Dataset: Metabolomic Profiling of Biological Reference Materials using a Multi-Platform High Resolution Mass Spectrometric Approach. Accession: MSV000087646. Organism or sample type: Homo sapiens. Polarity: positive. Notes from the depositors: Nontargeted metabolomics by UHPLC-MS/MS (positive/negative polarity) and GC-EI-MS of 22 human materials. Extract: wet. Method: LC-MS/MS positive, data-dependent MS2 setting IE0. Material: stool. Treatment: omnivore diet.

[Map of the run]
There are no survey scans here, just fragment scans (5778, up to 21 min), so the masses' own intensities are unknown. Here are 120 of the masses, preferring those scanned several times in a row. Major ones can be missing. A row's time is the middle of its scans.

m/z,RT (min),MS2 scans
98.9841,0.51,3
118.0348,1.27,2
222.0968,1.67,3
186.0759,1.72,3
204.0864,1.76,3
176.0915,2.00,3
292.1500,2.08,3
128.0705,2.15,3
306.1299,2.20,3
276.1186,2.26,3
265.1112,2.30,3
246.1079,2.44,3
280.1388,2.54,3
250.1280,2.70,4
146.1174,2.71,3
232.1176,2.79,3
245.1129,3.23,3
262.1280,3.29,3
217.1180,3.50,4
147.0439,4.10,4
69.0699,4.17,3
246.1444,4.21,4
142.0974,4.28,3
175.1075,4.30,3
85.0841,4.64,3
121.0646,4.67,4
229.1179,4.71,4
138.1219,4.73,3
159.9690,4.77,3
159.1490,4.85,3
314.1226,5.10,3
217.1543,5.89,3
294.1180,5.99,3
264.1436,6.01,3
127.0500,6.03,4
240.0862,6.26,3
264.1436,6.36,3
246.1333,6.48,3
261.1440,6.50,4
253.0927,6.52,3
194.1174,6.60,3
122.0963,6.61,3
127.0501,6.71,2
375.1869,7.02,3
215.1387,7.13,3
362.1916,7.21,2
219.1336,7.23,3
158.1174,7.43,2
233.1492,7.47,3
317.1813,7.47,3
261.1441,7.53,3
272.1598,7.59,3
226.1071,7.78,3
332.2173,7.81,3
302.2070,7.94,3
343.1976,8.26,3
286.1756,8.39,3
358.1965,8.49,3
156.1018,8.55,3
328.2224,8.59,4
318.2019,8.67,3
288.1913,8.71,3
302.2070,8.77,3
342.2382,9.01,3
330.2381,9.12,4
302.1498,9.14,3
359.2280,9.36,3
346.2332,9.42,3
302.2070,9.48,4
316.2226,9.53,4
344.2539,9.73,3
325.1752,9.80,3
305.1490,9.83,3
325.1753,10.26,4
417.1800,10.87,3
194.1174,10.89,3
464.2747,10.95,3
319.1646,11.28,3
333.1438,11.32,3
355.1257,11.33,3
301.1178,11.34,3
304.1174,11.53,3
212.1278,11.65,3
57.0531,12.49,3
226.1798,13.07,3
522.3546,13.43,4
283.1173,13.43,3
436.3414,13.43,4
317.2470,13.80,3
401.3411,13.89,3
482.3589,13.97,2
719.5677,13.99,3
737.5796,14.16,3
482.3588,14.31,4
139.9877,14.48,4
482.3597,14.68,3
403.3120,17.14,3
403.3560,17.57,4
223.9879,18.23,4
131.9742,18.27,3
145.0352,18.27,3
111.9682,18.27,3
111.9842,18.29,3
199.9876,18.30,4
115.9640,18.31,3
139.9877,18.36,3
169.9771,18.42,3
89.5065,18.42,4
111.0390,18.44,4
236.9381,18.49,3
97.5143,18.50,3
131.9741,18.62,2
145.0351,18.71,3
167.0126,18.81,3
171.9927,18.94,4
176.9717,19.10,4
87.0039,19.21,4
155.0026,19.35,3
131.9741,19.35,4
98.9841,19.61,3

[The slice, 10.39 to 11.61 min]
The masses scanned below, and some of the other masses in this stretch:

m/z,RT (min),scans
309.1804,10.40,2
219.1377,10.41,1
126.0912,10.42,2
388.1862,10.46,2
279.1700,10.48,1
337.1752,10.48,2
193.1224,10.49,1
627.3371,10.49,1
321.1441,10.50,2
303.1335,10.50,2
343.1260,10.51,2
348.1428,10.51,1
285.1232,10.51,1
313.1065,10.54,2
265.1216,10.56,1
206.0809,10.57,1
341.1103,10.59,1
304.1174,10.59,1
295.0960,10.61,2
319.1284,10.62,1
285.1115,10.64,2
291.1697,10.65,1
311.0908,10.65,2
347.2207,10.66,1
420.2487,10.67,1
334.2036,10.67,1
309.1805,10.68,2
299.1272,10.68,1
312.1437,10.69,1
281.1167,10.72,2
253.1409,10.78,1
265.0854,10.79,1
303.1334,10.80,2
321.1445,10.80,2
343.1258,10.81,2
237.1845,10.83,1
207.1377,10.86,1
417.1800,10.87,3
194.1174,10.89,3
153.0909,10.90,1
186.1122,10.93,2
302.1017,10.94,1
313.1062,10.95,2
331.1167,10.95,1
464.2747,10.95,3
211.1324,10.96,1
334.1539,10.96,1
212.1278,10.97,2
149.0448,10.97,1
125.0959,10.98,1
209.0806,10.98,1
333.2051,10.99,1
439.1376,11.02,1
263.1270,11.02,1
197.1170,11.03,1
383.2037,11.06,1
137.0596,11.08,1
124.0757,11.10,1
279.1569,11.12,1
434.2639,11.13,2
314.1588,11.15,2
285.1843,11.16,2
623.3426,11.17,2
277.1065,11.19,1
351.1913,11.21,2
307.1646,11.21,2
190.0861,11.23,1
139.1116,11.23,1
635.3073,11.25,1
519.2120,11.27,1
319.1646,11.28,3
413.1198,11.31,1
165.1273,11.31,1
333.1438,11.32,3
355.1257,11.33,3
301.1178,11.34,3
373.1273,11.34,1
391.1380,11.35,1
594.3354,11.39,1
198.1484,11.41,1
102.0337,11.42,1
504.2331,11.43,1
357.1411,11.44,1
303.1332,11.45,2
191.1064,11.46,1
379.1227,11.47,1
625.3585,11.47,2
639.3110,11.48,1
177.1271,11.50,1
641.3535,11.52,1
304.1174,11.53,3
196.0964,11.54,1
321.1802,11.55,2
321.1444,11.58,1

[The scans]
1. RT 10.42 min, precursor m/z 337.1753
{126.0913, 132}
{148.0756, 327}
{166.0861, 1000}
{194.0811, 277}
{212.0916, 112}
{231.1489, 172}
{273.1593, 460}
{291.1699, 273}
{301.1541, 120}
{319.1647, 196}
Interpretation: Ion C17H25N2O5+, likely [M+H]+ of C17H24N2O5; structure open.
Fragment ions:
- 319.1647 C17H23N2O4+ (loss of H2O)
- 301.1541 C17H21N2O3+ (loss of 2 H2O)
- 291.1699 C16H23N2O3+ (loss of CH2O2)
- 273.1593 C16H21N2O2+ (loss of CH2O2 + H2O)
- 231.1489 C14H19N2O+
- 212.0916 C10H14NO4+
- 194.0811 C10H12NO3+
- 166.0861 C9H12NO2+
- 148.0756 C9H10NO+
- 126.0913 C7H12NO+

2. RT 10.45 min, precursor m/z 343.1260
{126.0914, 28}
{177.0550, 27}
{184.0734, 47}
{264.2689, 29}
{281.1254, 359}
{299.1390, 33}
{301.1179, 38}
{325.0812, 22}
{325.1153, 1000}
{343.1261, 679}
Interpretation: Composition C16H20N2NaO5+; not identified further. This ion alone may not settle the call.
Fragment ions:
- 343.1261 precursor
- 325.1153 C16H18N2NaO4+ (loss of H2O)
- 281.1254 C15H18N2NaO2+ (loss of CH2O3)

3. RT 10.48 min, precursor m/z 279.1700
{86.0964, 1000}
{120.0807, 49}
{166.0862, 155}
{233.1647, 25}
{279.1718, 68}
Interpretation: C15H22N2O3, seen as [M+H]+. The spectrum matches H-Leu-Phe-OH, CC(C)CC(N)C(=O)NC(Cc1ccccc1)C(=O)O (MSI level 2). A positional isomer or stereoisomer could give the same spectrum. (Carboxylic acids and derivatives).
Fragment ions:
- 279.1718 precursor
- 233.1647 C14H21N2O+ (loss of CH2O2)
- 166.0862 C9H12NO2+
- 120.0807 C8H10N+
- 86.0964 C5H12N+

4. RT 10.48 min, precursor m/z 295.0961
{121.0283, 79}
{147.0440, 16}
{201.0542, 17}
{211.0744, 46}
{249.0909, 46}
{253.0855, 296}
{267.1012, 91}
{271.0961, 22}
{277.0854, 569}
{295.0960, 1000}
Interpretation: Composition C18H15O4+; not identified further.
Fragment ions:
- 295.0960 precursor
- 277.0854 C18H13O3+ (loss of H2O)
- 267.1012 C17H15O3+ (loss of CO)
- 253.0855 C16H13O3+ (loss of C2H2O)
- 249.0909 C17H13O2+ (loss of CH2O2)
- 211.0744 C14H11O2+ (loss of C4H4O2)
- 121.0283 C7H5O2+

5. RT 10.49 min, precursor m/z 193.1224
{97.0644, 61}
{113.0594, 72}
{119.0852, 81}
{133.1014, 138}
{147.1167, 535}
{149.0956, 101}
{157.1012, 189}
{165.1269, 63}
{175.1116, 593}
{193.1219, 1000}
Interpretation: Composition C12H17O2+; not identified further.
Fragment ions:
- 193.1219 precursor
- 175.1116 C12H15O+ (loss of H2O)
- 165.1269 C11H17O+ (loss of CO)
- 157.1012 C12H13+ (loss of 2 H2O)
- 149.0956 C10H13O+ (loss of C2H4O)
- 147.1167 C11H15+ (loss of CH2O2)
- 133.1014 C10H13+ (loss of C2H4O2)
- 119.0852 C9H11+ (loss of C3H6O2)
- 113.0594 C6H9O2+ (loss of C6H8)
- 97.0644 C6H9O+ (loss of C6H8O)

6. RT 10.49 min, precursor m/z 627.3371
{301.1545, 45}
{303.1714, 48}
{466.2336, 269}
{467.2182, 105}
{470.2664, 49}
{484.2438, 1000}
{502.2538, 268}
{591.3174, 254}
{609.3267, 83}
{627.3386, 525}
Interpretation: Ion C33H47N4O8+, likely [M+H]+ of C33H46N4O8; structure open. Likely class: Tetrapyrroles and derivatives.
Fragment ions:
- 627.3386 precursor
- 609.3267 C33H45N4O7+ (loss of H2O)
- 591.3174 C33H43N4O6+ (loss of 2 H2O)
- 502.2538 C26H36N3O7+
- 484.2438 C26H34N3O6+
- 467.2182 C26H31N2O6+
- 466.2336 C26H32N3O5+
- 301.1545 C17H21N2O3+

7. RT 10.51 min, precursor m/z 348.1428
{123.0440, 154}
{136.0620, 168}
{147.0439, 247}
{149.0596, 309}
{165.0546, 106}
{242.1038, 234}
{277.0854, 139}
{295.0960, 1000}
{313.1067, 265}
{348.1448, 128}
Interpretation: Ion C18H22NO6+, likely [M+NH4]+ of C18H18O6; structure open.
Candidates for C18H18O6 [M+NH4]+, with the chance of each:
- 12% O=C(O)CC(c1cccc(O)c1)C(CC(=O)O)c1cccc(O)c1 (in silico)
- 4% O=C(O)CCc1ccc(Oc2cc(CCC(=O)O)ccc2O)cc1
- 84% none of these
Fragment ions:
- 348.1448 precursor
- 313.1067 C18H17O5+ (loss of H2O + NH3)
- 295.0960 C18H15O4+ (loss of 2 H2O + NH3)
- 277.0854 C18H13O3+
- 165.0546 C9H9O3+
- 149.0596 C9H9O2+
- 147.0439 C9H7O2+
- 123.0440 C7H7O2+

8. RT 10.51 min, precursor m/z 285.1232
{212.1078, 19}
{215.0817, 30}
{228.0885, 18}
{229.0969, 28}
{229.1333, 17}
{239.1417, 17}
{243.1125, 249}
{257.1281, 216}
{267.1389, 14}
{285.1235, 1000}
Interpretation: Composition C16H17N2O3+; not identified further.
Fragment ions:
- 285.1235 precursor
- 257.1281 C15H17N2O2+ (loss of CO)
- 243.1125 C14H15N2O2+ (loss of C2H2O)
- 229.1333 C14H17N2O+ (loss of C2O2)
- 229.0969 C13H13N2O2+ (loss of C3H4O)
- 215.0817 C12H11N2O2+ (loss of C4H6O)
- 212.1078 C14H14NO+ (loss of C2H3NO2)

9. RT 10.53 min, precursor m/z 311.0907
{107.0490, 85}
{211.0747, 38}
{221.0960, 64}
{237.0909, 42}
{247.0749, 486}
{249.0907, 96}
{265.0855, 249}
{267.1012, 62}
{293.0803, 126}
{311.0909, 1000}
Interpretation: Composition C18H15O5+; not identified further.
Fragment ions:
- 311.0909 precursor
- 293.0803 C18H13O4+ (loss of H2O)
- 267.1012 C17H15O3+ (loss of CO2)
- 265.0855 C17H13O3+ (loss of CH2O2)
- 249.0907 C17H13O2+ (loss of CH2O3)
- 247.0749 C17H11O2+ (loss of CH2O2 + H2O)
- 237.0909 C16H13O2+ (loss of C2H2O3)
- 221.0960 C16H13O+ (loss of C2H2O4)
- 211.0747 C14H11O2+
- 107.0490 C7H7O+

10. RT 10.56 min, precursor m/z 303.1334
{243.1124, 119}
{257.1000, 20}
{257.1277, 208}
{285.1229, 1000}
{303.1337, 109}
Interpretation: Ion C16H19N2O4+, likely [M+H]+ of C16H18N2O4; structure open.
Fragment ions:
- 303.1337 precursor
- 285.1229 C16H17N2O3+ (loss of H2O)
- 257.1277 C15H17N2O2+ (loss of CH2O2)
- 243.1124 C14H15N2O2+ (loss of C2H4O2)

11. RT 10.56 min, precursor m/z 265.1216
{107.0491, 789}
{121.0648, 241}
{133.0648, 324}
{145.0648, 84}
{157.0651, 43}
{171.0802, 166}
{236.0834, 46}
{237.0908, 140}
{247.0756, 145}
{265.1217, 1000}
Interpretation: Composition C18H17O2+; not identified further.
Fragment ions:
- 265.1217 precursor
- 237.0908 C16H13O2+ (loss of C2H4)
- 171.0802 C12H11O+ (loss of C6H6O)
- 157.0651 C11H9O+
- 145.0648 C10H9O+
- 133.0648 C9H9O+
- 121.0648 C8H9O+
- 107.0491 C7H7O+

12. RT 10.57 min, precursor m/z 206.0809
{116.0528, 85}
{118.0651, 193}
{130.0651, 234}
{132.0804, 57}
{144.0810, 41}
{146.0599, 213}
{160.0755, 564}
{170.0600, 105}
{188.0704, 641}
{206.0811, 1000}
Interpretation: [M+H]+ of Indolelactic acid (C11H11NO3); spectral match. O=C(O)C(O)Cc1c[nH]c2ccccc12.
Fragment ions:
- 206.0811 precursor
- 188.0704 C11H10NO2+ (loss of H2O)
- 170.0600 C11H8NO+ (loss of 2 H2O)
- 160.0755 C10H10NO+ (loss of CH2O2)
- 146.0599 C9H8NO+ (loss of C2H4O2)
- 144.0810 C10H10N+ (loss of CH2O3)
- 132.0804 C9H10N+ (*Cc1c[nH]c2ccccc12)
- 130.0651 C9H8N+ indolylmethyl (quinolinium)
- 118.0651 C8H8N+ (*c1c[nH]c2ccccc12)

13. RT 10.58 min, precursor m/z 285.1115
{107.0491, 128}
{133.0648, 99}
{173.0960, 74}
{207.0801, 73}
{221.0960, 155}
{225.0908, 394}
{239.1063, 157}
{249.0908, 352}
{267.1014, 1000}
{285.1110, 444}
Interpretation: Ion C17H17O4+, likely [M+H]+ of C17H16O4; structure open.
Fragment ions:
- 285.1110 precursor
- 267.1014 C17H15O3+ (loss of H2O)
- 249.0908 C17H13O2+ (loss of 2 H2O)
- 239.1063 C16H15O2+ (loss of CH2O2)
- 225.0908 C15H13O2+ (loss of C2H4O2)
- 221.0960 C16H13O+ (loss of CH2O2 + H2O)
- 207.0801 C15H11O+ (loss of C2H6O3)
- 173.0960 C12H13O+
- 133.0648 C9H9O+
- 107.0491 C7H7O+

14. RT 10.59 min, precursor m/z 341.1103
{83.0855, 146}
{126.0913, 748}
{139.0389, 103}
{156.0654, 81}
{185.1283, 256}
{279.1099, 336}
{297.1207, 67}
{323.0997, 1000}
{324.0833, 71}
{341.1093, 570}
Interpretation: Composition C16H18N2NaO5+; not identified further. This ion alone may not settle the call.
Fragment ions:
- 341.1093 precursor
- 324.0833 C16H15NNaO5+ (loss of NH3)
- 323.0997 C16H16N2NaO4+ (loss of H2O)
- 297.1207 C15H18N2NaO3+ (loss of CO2)
- 279.1099 C15H16N2NaO2+ (loss of CH2O3)
- 156.0654 C7H10NO3+
- 139.0389 C7H7O3+
- 126.0913 C7H12NO+
- 83.0855 C6H11+

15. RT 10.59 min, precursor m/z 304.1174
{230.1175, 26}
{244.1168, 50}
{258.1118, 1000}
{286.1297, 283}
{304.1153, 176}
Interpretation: Composition C16H18NO5+; not identified further.
Fragment ions:
- 304.1153 precursor
- 258.1118 C15H16NO3+ (loss of CH2O2)

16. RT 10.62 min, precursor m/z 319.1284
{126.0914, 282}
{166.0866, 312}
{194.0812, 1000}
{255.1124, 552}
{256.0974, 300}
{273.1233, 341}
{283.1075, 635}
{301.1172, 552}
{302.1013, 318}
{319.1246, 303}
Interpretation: Ion C16H19N2O5+, likely [M+H]+ of C16H18N2O5; structure open.
Fragment ions:
- 302.1013 C16H16NO5+ (loss of NH3)
- 301.1172 C16H17N2O4+ (loss of H2O)
- 283.1075 C16H15N2O3+ (loss of 2 H2O)
- 273.1233 C15H17N2O3+ (loss of CH2O2)
- 256.0974 C15H14NO3+ (loss of CH5NO2)
- 255.1124 C15H15N2O2+ (loss of CH2O2 + H2O)
- 194.0812 C10H12NO3+
- 166.0866 C9H12NO2+
- 126.0914 C7H12NO+

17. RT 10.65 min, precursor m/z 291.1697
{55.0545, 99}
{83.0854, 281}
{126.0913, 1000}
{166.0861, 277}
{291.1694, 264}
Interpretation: Tentative composition C16H23N2O3+.
Fragment ions:
- 291.1694 precursor
- 166.0861 C9H12NO2+
- 126.0913 C7H12NO+
- 83.0854 C6H11+
- 55.0545 C4H7+

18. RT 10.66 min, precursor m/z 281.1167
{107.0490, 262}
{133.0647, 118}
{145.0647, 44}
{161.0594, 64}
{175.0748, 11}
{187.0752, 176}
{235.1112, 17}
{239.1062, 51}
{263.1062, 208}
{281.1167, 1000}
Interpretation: Composition C18H17O3+; not identified further.
Fragment ions:
- 281.1167 precursor
- 263.1062 C18H15O2+ (loss of H2O)
- 239.1062 C16H15O2+ (loss of C2H2O)
- 235.1112 C17H15O+ (loss of CH2O2)
- 187.0752 C12H11O2+ (loss of C6H6O)
- 175.0748 C11H11O2+
- 161.0594 C10H9O2+
- 145.0647 C10H9O+
- 133.0647 C9H9O+
- 107.0490 C7H7O+

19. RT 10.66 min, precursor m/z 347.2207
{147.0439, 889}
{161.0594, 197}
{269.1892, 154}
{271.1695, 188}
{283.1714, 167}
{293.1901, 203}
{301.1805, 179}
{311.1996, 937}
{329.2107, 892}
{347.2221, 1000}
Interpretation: Composition C21H31O4+; not identified further. Likely class: Steroids and steroid derivatives.
Fragment ions:
- 347.2221 precursor
- 329.2107 C21H29O3+ (loss of H2O)
- 311.1996 C21H27O2+ (loss of 2 H2O)
- 301.1805 C19H25O3+ (loss of C2H6O)
- 293.1901 C21H25O+ (loss of 3 H2O)
- 271.1695 C18H23O2+ (loss of C3H8O2)
- 269.1892 C19H25O+ (loss of C2H6O3)
- 161.0594 C10H9O2+
- 147.0439 C9H7O2+

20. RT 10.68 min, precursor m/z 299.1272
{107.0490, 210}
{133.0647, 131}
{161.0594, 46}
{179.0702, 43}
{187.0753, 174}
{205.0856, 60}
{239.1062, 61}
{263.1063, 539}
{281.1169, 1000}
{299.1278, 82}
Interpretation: [M+H]+ of Enterolactone (C18H18O4); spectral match. O=C1OCC(Cc2cccc(O)c2)C1Cc1cccc(O)c1. Belongs to Lignans, neolignans and related compounds / Furanoid lignans.
Fragment ions:
- 299.1278 precursor
- 281.1169 C18H17O3+ (loss of H2O)
- 263.1063 C18H15O2+ (loss of 2 H2O)
- 239.1062 C16H15O2+ (loss of C2H4O2)
- 205.0856 C12H13O3+ (loss of C6H6O)
- 187.0753 C12H11O2+
- 179.0702 C10H11O3+
- 161.0594 C10H9O2+
- 133.0647 C9H9O+
- 107.0490 C7H7O+ (*Cc1cccc(O)c1)

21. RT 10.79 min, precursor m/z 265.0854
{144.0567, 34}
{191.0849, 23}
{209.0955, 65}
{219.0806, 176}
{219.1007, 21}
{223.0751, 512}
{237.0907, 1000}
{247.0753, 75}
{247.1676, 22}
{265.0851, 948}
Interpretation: Ion C17H13O3+, likely [M+H]+ of C17H12O3; structure open. Likely class: Naphthalenes.
Candidates for C17H12O3 [M+H]+, with the chance of each:
- 40% 2-hydroxy-5-(6-hydroxynaphthalen-2-yl)benzaldehyde, O=Cc1cc(-c2ccc3cc(O)ccc3c2)ccc1O
- 3% 2-hydroxy-3-(2-hydroxynaphthalen-1-yl)benzaldehyde, O=Cc1cccc(-c2c(O)ccc3ccccc23)c1O
- 57% none of these
Fragment ions:
- 265.0851 precursor
- 247.0753 C17H11O2+ (loss of H2O)
- 237.0907 C16H13O2+ (loss of CO)
- 223.0751 C15H11O2+ (loss of C2H2O)
- 219.0806 C16H11O+ (loss of CH2O2)
- 209.0955 C15H13O+ (loss of C2O2)

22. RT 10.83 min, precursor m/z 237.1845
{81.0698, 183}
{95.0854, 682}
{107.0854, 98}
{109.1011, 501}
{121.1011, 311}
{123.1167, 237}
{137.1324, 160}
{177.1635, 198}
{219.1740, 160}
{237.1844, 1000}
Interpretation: Ion C15H25O2+, likely [M+H]+ of C15H24O2; structure open.
Fragment ions:
- 237.1844 precursor
- 219.1740 C15H23O+ (loss of H2O)
- 177.1635 C13H21+ (loss of C2H4O2)
- 137.1324 C10H17+
- 123.1167 C9H15+
- 121.1011 C9H13+
- 109.1011 C8H13+
- 107.0854 C8H11+
- 95.0854 C7H11+
- 81.0698 C6H9+

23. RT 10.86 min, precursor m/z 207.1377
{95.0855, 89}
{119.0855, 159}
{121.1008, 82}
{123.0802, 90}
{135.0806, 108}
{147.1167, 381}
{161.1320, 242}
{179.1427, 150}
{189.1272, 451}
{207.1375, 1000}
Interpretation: Composition C13H19O2+; not identified further.
Fragment ions:
- 207.1375 precursor
- 189.1272 C13H17O+ (loss of H2O)
- 179.1427 C12H19O+ (loss of CO)
- 161.1320 C12H17+ (loss of CH2O2)
- 147.1167 C11H15+ (loss of C2H4O2)
- 135.0806 C9H11O+ (loss of C4H8O)
- 123.0802 C8H11O+ (loss of C5H8O)
- 121.1008 C9H13+ (loss of C4H6O2)
- 119.0855 C9H11+ (loss of C4H8O2)
- 95.0855 C7H11+

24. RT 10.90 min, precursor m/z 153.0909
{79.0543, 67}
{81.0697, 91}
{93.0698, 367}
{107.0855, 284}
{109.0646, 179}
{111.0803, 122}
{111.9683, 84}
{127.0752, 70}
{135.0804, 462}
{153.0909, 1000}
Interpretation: Composition C9H13O2+; not identified further.
Fragment ions:
- 153.0909 precursor
- 135.0804 C9H11O+ (loss of H2O)
- 127.0752 C7H11O2+ (loss of C2H2)
- 111.0803 C7H11O+ (loss of C2H2O)
- 109.0646 C7H9O+ (loss of C2H4O)
- 107.0855 C8H11+ (loss of CH2O2)
- 93.0698 C7H9+ (loss of C2H4O2)
- 81.0697 C6H9+ (loss of C3H4O2)
- 79.0543 C6H7+ (loss of C3H6O2)

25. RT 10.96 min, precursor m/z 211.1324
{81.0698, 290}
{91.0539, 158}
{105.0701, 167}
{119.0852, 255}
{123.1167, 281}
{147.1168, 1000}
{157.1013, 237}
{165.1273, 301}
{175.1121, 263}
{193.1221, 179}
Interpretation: Composition C12H19O3+; not identified further.
Fragment ions:
- 193.1221 C12H17O2+ (loss of H2O)
- 175.1121 C12H15O+ (loss of 2 H2O)
- 165.1273 C11H17O+ (loss of CH2O2)
- 157.1013 C12H13+ (loss of 3 H2O)
- 147.1168 C11H15+ (loss of CH2O2 + H2O)
- 123.1167 C9H15+ (loss of C3H4O3)
- 119.0852 C9H11+ (loss of C3H8O3)
- 105.0701 C8H9+
- 91.0539 C7H7+
- 81.0698 C6H9+

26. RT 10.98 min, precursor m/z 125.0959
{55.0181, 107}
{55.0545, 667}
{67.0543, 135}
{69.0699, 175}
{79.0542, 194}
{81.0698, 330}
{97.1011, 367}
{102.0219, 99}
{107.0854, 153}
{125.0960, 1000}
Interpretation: Composition C8H13O+; not identified further.
Fragment ions:
- 125.0960 precursor
- 107.0854 C8H11+ (loss of H2O)
- 97.1011 C7H13+ (loss of CO)
- 81.0698 C6H9+ (loss of C2H4O)
- 79.0542 C6H7+ (loss of C2H6O)
- 69.0699 C5H9+ (loss of C3H4O)
- 67.0543 C5H7+ (loss of C3H6O)
- 55.0545 C4H7+ (loss of C4H6O)
- 55.0181 C3H3O+ (loss of C5H10)

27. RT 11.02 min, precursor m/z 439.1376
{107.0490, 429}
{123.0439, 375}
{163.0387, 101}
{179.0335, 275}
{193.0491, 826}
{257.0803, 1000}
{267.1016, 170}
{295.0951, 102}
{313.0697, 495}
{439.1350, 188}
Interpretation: Ion C24H23O8+, likely [M+H]+ of C24H22O8; structure open.
Fragment ions:
- 439.1350 precursor
- 313.0697 C17H13O6+
- 267.1016 C17H15O3+
- 257.0803 C15H13O4+
- 193.0491 C10H9O4+
- 179.0335 C9H7O4+
- 163.0387 C9H7O3+
- 123.0439 C7H7O2+
- 107.0490 C7H7O+

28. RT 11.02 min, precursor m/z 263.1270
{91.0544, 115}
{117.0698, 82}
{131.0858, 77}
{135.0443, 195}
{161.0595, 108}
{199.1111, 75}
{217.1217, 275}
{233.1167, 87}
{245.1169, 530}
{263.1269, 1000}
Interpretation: Composition C15H19O4+; not identified further.
Fragment ions:
- 263.1269 precursor
- 245.1169 C15H17O3+ (loss of H2O)
- 233.1167 C14H17O3+ (loss of CH2O)
- 217.1217 C14H17O2+ (loss of CH2O2)
- 199.1111 C14H15O+ (loss of CH2O2 + H2O)
- 161.0595 C10H9O2+
- 135.0443 C8H7O2+
- 131.0858 C10H11+
- 117.0698 C9H9+
- 91.0544 C7H7+

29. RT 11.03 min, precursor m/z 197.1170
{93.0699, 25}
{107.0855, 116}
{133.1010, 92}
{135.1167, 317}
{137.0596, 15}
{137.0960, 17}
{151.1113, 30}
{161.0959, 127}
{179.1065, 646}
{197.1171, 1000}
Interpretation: Level 2: Loliolide | C11H16O3 | [M+H]+ | C12(C)CC(O)CC(C)(C)C1=CC(=O)O2.
Fragment ions:
- 197.1171 precursor
- 179.1065 C11H15O2+ (loss of H2O)
- 161.0959 C11H13O+ (loss of 2 H2O)
- 151.1113 C10H15O+ (loss of CH2O2)
- 137.0960 C9H13O+ (loss of C2H4O2)
- 137.0596 C8H9O2+ (loss of C3H8O)
- 135.1167 C10H15+ (loss of CH2O3)
- 133.1010 C10H13+ (loss of CH2O2 + H2O)
- 107.0855 C8H11+ (loss of C3H6O3)
- 93.0699 C7H9+

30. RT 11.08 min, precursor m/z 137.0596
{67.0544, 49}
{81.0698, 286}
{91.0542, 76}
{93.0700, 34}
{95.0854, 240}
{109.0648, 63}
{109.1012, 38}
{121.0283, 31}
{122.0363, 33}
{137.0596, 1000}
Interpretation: Composition C8H9O2+; not identified further.
Fragment ions:
- 137.0596 precursor
- 122.0363 C7H6O2+•
- 121.0283 C7H5O2+ (loss of CH4)
- 109.0648 C7H9O+ (loss of CO)
- 93.0700 C7H9+ (loss of CO2)
- 91.0542 C7H7+ (loss of CH2O2)
- 81.0698 C6H9+ (loss of C2O2)
- 67.0544 C5H7+ (loss of C3H2O2)

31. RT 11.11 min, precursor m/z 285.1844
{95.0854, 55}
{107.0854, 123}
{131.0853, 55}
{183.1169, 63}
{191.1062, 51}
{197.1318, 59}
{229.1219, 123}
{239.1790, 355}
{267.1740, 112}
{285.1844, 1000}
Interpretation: Composition C19H25O2+; not identified further.
Fragment ions:
- 285.1844 precursor
- 267.1740 C19H23O+ (loss of H2O)
- 239.1790 C18H23+ (loss of CH2O2)
- 229.1219 C15H17O2+ (loss of C4H8)
- 197.1318 C15H17+ (loss of C4H8O2)
- 191.1062 C12H15O2+ (loss of C7H10)
- 183.1169 C14H15+
- 131.0853 C10H11+
- 107.0854 C8H11+
- 95.0854 C7H11+

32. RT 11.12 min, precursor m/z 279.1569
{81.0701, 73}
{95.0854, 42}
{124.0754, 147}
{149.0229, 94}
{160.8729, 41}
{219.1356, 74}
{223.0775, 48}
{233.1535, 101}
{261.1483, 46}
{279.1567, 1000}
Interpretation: Neutral losses: C2H4O2 to 219.1356. By mass alone: 95.0854 C7H11+, 81.0701 C6H9+. No formula scored well. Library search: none.

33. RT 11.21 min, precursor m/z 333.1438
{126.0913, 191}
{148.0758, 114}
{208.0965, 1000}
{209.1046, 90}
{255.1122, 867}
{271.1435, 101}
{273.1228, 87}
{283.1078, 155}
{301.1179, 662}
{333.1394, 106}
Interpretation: Ion C17H21N2O5+, likely [M+H]+ of C17H20N2O5; structure open. A better scan would help confirm this.
Fragment ions:
- 301.1179 C16H17N2O4+ (loss of CH4O)
- 283.1078 C16H15N2O3+
- 273.1228 C15H17N2O3+ (loss of C2H4O2)
- 271.1435 C16H19N2O2+ (loss of CH2O3)
- 255.1122 C15H15N2O2+ (loss of C2H6O3)
- 208.0965 C11H14NO3+
- 148.0758 C9H10NO+
- 126.0913 C7H12NO+

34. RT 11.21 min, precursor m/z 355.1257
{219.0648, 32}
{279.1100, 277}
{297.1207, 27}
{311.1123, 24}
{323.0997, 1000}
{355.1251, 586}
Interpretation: Elutes with scan 33, and together they fit one molecule, C17H20N2O5, as [M+H]+ there and [M+Na]+ here. The ion is then C17H20N2NaO5+.
Fragment ions:
- 355.1251 precursor
- 323.0997 C16H16N2NaO4+ (loss of CH4O)
- 279.1100 C15H16N2NaO2+ (loss of C2H4O3)

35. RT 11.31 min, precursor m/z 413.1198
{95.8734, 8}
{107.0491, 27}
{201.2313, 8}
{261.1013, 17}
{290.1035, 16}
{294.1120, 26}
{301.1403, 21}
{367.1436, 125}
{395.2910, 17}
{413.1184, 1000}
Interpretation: Tentative composition C20H22NaO8+. This ion alone may not settle the call.

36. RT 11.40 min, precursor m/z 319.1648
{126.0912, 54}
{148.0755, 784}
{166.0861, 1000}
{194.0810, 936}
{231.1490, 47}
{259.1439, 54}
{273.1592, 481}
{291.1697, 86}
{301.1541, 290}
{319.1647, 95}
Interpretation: Ion C17H23N2O4+, likely [M+H]+ of C17H22N2O4; structure open.
Fragment ions:
- 319.1647 precursor
- 301.1541 C17H21N2O3+ (loss of H2O)
- 291.1697 C16H23N2O3+ (loss of CO)
- 273.1592 C16H21N2O2+ (loss of CH2O2)
- 259.1439 C15H19N2O2+ (loss of C2H4O2)
- 231.1490 C14H19N2O+ (loss of C3H4O3)
- 194.0810 C10H12NO3+
- 166.0861 C9H12NO2+
- 148.0755 C9H10NO+
- 126.0912 C7H12NO+

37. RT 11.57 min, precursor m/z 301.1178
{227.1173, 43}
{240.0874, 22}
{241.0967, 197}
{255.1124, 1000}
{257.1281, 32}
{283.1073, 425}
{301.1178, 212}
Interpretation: Composition C16H17N2O4+; not identified further.
Fragment ions:
- 301.1178 precursor
- 283.1073 C16H15N2O3+ (loss of H2O)
- 255.1124 C15H15N2O2+ (loss of CH2O2)
- 241.0967 C14H13N2O2+ (loss of C2H4O2)
- 227.1173 C14H15N2O+ (loss of C2H2O3)

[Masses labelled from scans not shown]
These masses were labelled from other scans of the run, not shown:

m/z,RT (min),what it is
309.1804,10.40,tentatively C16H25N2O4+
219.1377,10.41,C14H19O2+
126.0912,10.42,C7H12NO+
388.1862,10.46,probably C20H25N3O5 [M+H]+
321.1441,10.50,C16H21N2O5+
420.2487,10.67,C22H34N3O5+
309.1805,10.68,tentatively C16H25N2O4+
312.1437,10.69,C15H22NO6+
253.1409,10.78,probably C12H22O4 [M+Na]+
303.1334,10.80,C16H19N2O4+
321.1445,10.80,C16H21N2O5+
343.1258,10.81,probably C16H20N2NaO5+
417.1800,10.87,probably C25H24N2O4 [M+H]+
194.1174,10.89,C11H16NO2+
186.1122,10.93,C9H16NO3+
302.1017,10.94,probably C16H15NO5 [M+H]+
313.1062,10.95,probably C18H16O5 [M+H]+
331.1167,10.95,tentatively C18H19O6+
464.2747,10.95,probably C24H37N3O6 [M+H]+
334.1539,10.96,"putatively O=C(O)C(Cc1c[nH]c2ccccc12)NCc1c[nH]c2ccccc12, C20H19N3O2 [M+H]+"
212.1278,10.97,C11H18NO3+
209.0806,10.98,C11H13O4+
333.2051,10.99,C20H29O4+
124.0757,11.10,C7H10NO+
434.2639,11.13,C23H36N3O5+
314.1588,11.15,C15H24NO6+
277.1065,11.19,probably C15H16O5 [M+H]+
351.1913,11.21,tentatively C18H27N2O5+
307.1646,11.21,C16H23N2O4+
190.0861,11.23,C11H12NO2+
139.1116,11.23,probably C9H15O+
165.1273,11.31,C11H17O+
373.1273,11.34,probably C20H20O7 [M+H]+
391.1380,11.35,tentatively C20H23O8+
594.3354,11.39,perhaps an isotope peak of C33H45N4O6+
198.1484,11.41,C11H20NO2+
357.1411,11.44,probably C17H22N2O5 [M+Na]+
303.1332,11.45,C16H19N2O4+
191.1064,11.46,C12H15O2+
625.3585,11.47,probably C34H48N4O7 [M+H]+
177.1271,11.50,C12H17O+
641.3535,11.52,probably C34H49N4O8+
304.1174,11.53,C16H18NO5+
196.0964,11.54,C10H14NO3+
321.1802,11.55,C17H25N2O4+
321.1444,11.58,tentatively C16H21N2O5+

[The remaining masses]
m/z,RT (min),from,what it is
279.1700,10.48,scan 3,"putatively H-Leu-Phe-OH or an isomer, C15H22N2O3 [M+H]+"
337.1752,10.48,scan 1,probably C17H24N2O5 [M+H]+
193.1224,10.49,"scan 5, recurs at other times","C12H17O2+ (perhaps background, or a peak's tail)"
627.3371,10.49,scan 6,probably C33H46N4O8 [M+H]+
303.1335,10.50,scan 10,probably C16H18N2O4 [M+H]+
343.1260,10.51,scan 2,probably C16H20N2NaO5+
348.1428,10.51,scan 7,probably C18H18O6 [M+NH4]+
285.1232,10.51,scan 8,C16H17N2O3+
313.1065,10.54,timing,probably [M+H-H2O]+ of the molecule that gives 348.1428 (C18H18O6)
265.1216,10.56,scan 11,C18H17O2+
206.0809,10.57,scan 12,"putatively Indolelactic acid, C11H11NO3 [M+H]+"
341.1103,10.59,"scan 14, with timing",probably [M+Na]+ of the molecule that gives 319.1284 (C16H18N2O5)
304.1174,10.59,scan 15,C16H18NO5+
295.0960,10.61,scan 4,C18H15O4+
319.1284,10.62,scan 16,probably C16H18N2O5 [M+H]+
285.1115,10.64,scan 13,probably C17H16O4 [M+H]+
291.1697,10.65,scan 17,tentatively C16H23N2O3+
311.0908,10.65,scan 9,C18H15O5+
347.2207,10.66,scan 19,C21H31O4+
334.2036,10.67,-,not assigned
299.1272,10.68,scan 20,"putatively Enterolactone, C18H18O4 [M+H]+"
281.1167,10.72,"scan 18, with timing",probably [M+H-H2O]+ of the molecule that gives 299.1272 (putatively Enterolactone)
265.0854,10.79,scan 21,probably C17H12O3 [M+H]+
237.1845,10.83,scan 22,probably C15H24O2 [M+H]+
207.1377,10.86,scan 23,C13H19O2+
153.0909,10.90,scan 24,C9H13O2+
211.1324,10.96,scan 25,C12H19O3+
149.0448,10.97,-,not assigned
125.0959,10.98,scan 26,C8H13O+
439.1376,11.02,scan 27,probably C24H22O8 [M+H]+
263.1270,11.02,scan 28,C15H19O4+
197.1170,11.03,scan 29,"putatively Loliolide, C11H16O3 [M+H]+"
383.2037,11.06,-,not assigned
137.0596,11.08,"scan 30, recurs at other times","C8H9O2+ (perhaps background, or a peak's tail)"
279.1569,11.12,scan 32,not assigned
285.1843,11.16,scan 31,C19H25O2+
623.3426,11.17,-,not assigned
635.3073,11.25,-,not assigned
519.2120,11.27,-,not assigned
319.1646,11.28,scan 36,probably C17H22N2O4 [M+H]+
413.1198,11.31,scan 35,tentatively C20H22NaO8+
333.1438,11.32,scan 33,probably C17H20N2O5 [M+H]+
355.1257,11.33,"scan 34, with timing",probably [M+Na]+ of the molecule that gives 333.1438 (C17H20N2O5)
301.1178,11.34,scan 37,C16H17N2O4+
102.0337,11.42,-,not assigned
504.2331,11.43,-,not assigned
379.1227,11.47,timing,probably [M+2Na-H]+ of the molecule that gives 357.1411 (C17H22N2O5)
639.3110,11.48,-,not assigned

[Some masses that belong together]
- At 10.51 min, 2 masses probably come from one molecule, C18H18O6: 348.1428 [M+NH4]+ and 313.1065 [M+H-H2O]+.
- At 10.62 min, 2 masses probably come from one molecule, C16H18N2O5: 319.1284 [M+H]+ and 341.1103 [M+Na]+.
- At 10.68 min, 2 masses probably come from one molecule, putatively Enterolactone (C18H18O4): 299.1272 [M+H]+ and 281.1167 [M+H-H2O]+.
- At 11.32 min, 2 masses probably come from one molecule, C17H20N2O5: 333.1438 [M+H]+ and 355.1257 [M+Na]+.
- At 11.44 min, 2 masses probably come from one molecule, C17H22N2O5: 357.1411 [M+Na]+ and 379.1227 [M+2Na-H]+.